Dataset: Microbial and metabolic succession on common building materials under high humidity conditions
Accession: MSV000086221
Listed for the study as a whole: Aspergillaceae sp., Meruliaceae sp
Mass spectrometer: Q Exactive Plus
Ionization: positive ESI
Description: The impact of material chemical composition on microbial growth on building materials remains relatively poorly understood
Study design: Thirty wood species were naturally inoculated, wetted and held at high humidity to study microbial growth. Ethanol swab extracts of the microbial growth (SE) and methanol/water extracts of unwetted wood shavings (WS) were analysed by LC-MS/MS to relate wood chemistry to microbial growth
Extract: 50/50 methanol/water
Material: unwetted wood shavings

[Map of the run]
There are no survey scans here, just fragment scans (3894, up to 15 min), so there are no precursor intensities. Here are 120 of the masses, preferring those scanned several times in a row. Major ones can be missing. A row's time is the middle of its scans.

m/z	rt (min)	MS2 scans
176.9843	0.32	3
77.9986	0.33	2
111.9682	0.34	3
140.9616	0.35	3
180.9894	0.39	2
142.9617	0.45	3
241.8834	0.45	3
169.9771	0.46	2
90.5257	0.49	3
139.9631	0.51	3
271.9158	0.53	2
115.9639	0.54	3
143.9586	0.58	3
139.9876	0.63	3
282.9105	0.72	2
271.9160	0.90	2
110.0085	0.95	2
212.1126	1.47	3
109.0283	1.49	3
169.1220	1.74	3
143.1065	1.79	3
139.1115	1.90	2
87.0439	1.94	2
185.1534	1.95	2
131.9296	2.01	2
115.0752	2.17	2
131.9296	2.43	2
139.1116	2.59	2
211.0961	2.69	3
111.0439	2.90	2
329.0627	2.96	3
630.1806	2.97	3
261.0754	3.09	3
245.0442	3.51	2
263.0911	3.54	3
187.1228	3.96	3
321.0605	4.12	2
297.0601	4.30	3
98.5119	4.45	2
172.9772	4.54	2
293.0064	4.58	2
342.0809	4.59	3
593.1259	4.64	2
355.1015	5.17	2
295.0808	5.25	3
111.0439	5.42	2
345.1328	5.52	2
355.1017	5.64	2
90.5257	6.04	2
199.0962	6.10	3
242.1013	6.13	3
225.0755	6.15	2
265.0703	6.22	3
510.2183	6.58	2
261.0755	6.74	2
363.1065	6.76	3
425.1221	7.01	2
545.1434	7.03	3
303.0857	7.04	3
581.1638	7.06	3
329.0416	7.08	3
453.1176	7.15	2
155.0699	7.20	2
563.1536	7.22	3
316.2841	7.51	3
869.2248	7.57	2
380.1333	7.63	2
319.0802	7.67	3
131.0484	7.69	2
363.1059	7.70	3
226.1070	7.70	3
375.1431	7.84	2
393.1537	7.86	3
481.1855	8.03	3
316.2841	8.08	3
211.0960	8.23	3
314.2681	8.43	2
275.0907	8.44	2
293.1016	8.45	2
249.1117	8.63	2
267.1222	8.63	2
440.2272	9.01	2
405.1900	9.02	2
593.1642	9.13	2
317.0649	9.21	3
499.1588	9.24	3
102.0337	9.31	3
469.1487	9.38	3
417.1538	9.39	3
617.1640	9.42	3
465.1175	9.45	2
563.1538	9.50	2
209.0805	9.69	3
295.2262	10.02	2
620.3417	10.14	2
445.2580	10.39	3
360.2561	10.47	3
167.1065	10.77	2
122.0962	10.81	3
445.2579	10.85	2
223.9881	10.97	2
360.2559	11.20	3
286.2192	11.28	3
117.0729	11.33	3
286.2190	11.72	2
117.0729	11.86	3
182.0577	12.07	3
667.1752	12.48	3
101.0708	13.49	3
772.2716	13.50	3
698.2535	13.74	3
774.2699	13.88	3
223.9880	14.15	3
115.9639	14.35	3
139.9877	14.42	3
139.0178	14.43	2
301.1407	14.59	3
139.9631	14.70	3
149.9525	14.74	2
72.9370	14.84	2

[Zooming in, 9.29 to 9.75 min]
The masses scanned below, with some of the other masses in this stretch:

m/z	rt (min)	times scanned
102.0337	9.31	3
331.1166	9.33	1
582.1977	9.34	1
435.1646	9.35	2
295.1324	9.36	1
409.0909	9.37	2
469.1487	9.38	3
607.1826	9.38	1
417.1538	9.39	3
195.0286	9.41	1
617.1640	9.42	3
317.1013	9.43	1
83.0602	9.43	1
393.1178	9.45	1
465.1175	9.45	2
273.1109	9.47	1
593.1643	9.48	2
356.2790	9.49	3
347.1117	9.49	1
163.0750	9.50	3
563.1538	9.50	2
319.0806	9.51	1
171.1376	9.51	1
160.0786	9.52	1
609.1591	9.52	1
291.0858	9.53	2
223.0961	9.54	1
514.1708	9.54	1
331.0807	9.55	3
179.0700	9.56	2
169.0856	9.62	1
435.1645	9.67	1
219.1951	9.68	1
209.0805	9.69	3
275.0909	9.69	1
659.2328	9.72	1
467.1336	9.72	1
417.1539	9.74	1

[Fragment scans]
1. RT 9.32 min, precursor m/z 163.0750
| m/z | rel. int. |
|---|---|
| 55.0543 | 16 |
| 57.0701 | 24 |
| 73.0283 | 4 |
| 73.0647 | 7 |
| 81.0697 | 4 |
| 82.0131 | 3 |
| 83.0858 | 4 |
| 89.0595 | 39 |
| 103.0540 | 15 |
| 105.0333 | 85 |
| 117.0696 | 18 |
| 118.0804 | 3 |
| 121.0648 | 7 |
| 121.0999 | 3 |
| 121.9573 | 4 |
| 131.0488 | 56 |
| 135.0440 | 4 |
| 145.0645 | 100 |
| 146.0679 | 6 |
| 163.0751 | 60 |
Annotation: Composition C10H11O2+; not identified further. May be an in-source fragment.

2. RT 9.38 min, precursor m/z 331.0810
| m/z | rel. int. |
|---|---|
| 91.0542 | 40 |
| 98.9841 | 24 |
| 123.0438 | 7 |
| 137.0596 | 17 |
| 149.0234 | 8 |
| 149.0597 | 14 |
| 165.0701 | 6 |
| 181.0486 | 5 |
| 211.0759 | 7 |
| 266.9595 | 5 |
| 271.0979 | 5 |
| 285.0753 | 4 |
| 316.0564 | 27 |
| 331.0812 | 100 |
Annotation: Composition C17H15O7+; not identified further.

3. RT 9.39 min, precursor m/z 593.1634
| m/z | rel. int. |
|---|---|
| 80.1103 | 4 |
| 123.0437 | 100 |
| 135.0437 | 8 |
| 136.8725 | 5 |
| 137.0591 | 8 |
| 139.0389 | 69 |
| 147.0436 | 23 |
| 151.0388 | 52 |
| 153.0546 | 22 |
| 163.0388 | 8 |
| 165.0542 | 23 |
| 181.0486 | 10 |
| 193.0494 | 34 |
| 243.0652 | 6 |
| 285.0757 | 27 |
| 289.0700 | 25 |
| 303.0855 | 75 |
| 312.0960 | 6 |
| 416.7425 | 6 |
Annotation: C31H29O12+; most likely C31H28O12 as [M+H]+. No structure assigned.
Possible structures for C31H28O12 [M+H]+ (probability):
8,8'-Methylenebiscatechin, Oc1ccc(C2Oc3c(Cc4c(O)cc(O)c5c4OC(c4ccc(O)c(O)c4)C(O)C5)c(O)cc(O)c3CC2O)cc1O (0.10)
Oc1ccc(C2Oc3cc(O)c(Cc4c(O)cc(O)c5c4OC(c4ccc(O)c(O)c4)C(O)C5)c(O)c3CC2O)cc1O (0.09)
Oc1ccc(C2Oc3cc(O)c(Cc4c(O)cc5c(c4O)CC(O)C(c4ccc(O)c(O)c4)O5)c(O)c3CC2O)cc1O (0.08)
not listed (0.73)

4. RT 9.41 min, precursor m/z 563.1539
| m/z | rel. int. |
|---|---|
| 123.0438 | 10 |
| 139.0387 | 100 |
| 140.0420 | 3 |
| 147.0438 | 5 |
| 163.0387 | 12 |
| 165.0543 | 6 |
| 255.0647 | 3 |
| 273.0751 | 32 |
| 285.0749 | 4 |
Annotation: Composition C30H27O11+; not identified further. Class: Flavonoids.

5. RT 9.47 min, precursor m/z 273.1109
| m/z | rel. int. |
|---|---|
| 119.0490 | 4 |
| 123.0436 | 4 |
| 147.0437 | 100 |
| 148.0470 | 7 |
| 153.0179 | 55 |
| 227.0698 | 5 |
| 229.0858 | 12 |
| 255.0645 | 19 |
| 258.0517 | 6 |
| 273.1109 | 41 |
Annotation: Candidate ion formulas, none certain: C16H17O4+ 0.59. Top candidate: [M+H]+ of C16H16O4. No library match.

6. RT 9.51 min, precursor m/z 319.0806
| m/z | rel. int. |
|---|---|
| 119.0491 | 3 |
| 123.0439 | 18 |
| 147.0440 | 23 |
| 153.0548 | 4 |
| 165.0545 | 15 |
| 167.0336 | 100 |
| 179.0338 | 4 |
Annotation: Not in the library, but it fragments like 3`,4,4`,5,7-Pentahydroxyflavan (Oc1cc(O)c2c(c1)OC(c1ccc(O)c(O)c1)CC2O) offset by +27.9949 = +CO. Likely C16H14O7, observed as [M+H]+. The formula is firmer than the structure.

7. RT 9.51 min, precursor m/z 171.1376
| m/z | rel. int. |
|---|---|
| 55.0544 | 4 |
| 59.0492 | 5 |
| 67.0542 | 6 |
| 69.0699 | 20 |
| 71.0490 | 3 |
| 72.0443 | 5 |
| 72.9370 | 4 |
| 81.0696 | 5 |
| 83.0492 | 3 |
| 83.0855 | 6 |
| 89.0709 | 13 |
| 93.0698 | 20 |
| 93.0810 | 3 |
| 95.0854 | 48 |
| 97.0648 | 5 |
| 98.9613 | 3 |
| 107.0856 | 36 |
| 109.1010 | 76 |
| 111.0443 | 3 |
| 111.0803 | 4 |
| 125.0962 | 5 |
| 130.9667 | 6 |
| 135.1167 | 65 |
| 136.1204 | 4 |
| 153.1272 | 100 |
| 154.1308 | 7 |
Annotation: C10H19O2+; most likely C10H18O2 as [M+H]+. No structure assigned.

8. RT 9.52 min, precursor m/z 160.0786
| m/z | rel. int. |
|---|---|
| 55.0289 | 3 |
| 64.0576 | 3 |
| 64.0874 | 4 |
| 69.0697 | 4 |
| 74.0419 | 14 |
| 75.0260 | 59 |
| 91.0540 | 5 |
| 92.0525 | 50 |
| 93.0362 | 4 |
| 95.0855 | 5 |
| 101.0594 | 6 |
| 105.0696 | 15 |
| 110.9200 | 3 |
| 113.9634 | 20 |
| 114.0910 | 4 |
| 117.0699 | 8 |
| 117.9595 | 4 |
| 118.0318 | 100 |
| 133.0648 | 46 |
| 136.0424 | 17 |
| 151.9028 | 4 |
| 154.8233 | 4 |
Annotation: Neutral losses: C3H6 to 118.0318. Best ion formula, uncertain: C7H14NOS+.

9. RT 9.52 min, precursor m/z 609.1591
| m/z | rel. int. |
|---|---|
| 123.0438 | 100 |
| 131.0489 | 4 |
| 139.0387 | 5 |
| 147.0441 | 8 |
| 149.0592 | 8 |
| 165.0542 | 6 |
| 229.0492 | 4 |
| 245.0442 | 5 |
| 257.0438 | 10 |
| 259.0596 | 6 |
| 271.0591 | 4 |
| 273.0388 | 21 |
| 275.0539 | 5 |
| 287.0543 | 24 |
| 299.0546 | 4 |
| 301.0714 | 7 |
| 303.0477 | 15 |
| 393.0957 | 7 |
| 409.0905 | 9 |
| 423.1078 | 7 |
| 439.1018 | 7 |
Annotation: Composition C31H29O13+; not identified further.

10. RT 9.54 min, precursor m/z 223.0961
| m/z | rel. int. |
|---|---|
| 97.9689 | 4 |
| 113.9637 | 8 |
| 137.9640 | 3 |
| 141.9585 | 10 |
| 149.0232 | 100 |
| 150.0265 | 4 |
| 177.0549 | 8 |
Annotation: Tentatively Diethyl phthalate, CCOC(=O)c1ccccc1C(=O)OCC (C12H14O4, [M+H]+). Class: Benzene and substituted derivatives.
Possible structures for C12H14O4 [M+H]+ (probability):
Diethyl phthalate, CCOC(=O)c1ccccc1C(=O)OCC (0.63)
not listed (0.37)

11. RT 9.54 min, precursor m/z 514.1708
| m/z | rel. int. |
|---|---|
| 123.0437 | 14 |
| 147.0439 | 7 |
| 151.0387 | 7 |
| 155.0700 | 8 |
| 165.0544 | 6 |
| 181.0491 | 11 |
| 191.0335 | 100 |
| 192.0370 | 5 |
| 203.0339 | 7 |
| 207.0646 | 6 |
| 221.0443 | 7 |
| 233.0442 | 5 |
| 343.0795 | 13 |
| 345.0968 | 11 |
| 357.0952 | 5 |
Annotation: Best ion formula, uncertain: C26H28NO10+.
Possible structures for C26H24O10 [M+NH4]+ (probability):
COc1cc(C2CC(=O)Oc3cc(O)c4c(c32)OC(c2ccc(O)c(O)c2)C(O)C4)cc(OC)c1O (0.14)
4',3''-di-O-methylapocynin-B, COc1cc(C2CC(=O)Oc3cc(O)c4c(c32)OC(c2cc(O)c(OC)c(O)c2)C(O)C4)ccc1O (0.03)
not listed (0.83)

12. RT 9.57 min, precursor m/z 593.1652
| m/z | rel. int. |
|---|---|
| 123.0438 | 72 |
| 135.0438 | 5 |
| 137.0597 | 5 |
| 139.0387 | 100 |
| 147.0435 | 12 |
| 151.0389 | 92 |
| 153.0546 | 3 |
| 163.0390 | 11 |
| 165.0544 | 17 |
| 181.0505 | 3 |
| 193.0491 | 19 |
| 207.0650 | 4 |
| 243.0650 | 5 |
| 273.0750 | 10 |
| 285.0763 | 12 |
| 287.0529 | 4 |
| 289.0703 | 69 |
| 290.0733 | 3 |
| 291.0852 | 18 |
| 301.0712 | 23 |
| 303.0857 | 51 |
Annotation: Composition C31H29O12+; not identified further. Class: Flavonoids.

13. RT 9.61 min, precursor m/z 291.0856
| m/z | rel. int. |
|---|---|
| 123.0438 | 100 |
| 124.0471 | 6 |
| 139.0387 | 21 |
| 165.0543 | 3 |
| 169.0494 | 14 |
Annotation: Composition C15H15O6+; not identified further. Class: Flavonoids.

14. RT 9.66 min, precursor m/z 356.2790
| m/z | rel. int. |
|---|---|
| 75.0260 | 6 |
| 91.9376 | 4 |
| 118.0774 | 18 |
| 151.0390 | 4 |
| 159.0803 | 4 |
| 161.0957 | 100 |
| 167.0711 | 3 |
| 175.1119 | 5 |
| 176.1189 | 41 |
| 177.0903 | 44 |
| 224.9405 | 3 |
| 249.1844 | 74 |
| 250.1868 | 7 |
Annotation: Tentatively 1,4-bis(2-tert-butylperoxypropan-2-yl)benzene, CC(C)(C)OOC(C)(C)c1ccc(C(C)(C)OOC(C)(C)C)cc1 (C20H34O4, [M+NH4]+).
Possible structures for C20H34O4 [M+NH4]+ (probability):
1,4-bis(2-tert-butylperoxypropan-2-yl)benzene, CC(C)(C)OOC(C)(C)c1ccc(C(C)(C)OOC(C)(C)C)cc1 (0.57)
not listed (0.43)

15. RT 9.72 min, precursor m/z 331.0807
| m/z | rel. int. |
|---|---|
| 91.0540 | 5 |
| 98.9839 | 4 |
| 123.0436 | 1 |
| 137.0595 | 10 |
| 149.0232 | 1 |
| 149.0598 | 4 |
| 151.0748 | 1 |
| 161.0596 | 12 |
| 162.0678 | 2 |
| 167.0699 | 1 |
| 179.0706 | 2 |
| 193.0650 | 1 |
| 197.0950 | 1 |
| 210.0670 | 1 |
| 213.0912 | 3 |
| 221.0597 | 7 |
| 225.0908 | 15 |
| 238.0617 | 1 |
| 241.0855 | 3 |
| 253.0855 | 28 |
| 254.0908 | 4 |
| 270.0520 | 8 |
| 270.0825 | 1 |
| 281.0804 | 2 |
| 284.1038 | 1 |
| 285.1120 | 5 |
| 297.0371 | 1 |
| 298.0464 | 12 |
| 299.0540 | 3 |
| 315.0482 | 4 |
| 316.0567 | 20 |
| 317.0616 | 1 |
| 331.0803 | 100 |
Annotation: Composition C17H15O7+; not identified further.

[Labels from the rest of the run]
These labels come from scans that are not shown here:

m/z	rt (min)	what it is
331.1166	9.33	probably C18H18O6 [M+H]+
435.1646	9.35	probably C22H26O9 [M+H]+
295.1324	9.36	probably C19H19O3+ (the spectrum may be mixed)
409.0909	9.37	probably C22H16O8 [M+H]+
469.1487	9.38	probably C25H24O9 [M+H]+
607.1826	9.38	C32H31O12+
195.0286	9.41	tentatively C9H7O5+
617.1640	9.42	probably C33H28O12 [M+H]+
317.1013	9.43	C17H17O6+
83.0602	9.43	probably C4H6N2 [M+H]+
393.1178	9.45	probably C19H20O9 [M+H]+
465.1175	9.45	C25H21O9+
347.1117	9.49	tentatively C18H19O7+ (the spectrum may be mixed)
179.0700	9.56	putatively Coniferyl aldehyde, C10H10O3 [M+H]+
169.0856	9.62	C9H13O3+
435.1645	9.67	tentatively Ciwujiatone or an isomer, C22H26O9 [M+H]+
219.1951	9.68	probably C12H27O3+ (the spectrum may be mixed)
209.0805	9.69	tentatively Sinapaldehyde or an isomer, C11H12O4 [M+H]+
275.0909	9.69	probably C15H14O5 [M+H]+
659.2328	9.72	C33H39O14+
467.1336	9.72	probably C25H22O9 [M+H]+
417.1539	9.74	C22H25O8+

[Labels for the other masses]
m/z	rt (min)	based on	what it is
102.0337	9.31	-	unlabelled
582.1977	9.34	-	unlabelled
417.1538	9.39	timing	probably [M+H-H2O]+ of the molecule that gives 435.1646 (C22H26O9)
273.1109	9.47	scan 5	unlabelled
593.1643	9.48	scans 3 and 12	probably C31H28O12 [M+H]+
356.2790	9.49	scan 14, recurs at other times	tentatively 1,4-bis(2-tert-butylperoxypropan-2-yl)benzene, C20H34O4 [M+NH4]+, usually a lab contaminant (perhaps background, or a peak's tail)
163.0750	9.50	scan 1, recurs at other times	C10H11O2+ (perhaps background, or a peak's tail)
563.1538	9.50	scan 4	C30H27O11+
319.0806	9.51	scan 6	probably C16H14O7 [M+H]+
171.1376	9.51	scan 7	probably C10H18O2 [M+H]+
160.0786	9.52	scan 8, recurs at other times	tentatively C7H14NOS+ (perhaps background, or a peak's tail)
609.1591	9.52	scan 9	C31H29O13+
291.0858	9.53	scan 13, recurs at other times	C15H15O6+ (perhaps background, or a peak's tail)
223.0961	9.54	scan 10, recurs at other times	tentatively Diethyl phthalate, C12H14O4 [M+H]+, usually a lab contaminant (perhaps background, or a peak's tail)
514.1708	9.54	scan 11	tentatively C26H28NO10+
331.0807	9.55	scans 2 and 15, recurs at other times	C17H15O7+ (perhaps background, or a peak's tail)

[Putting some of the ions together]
- At 9.35 min, 2 masses probably come from one molecule, C22H26O9: 435.1646 [M+H]+ and 417.1538 [M+H-H2O]+.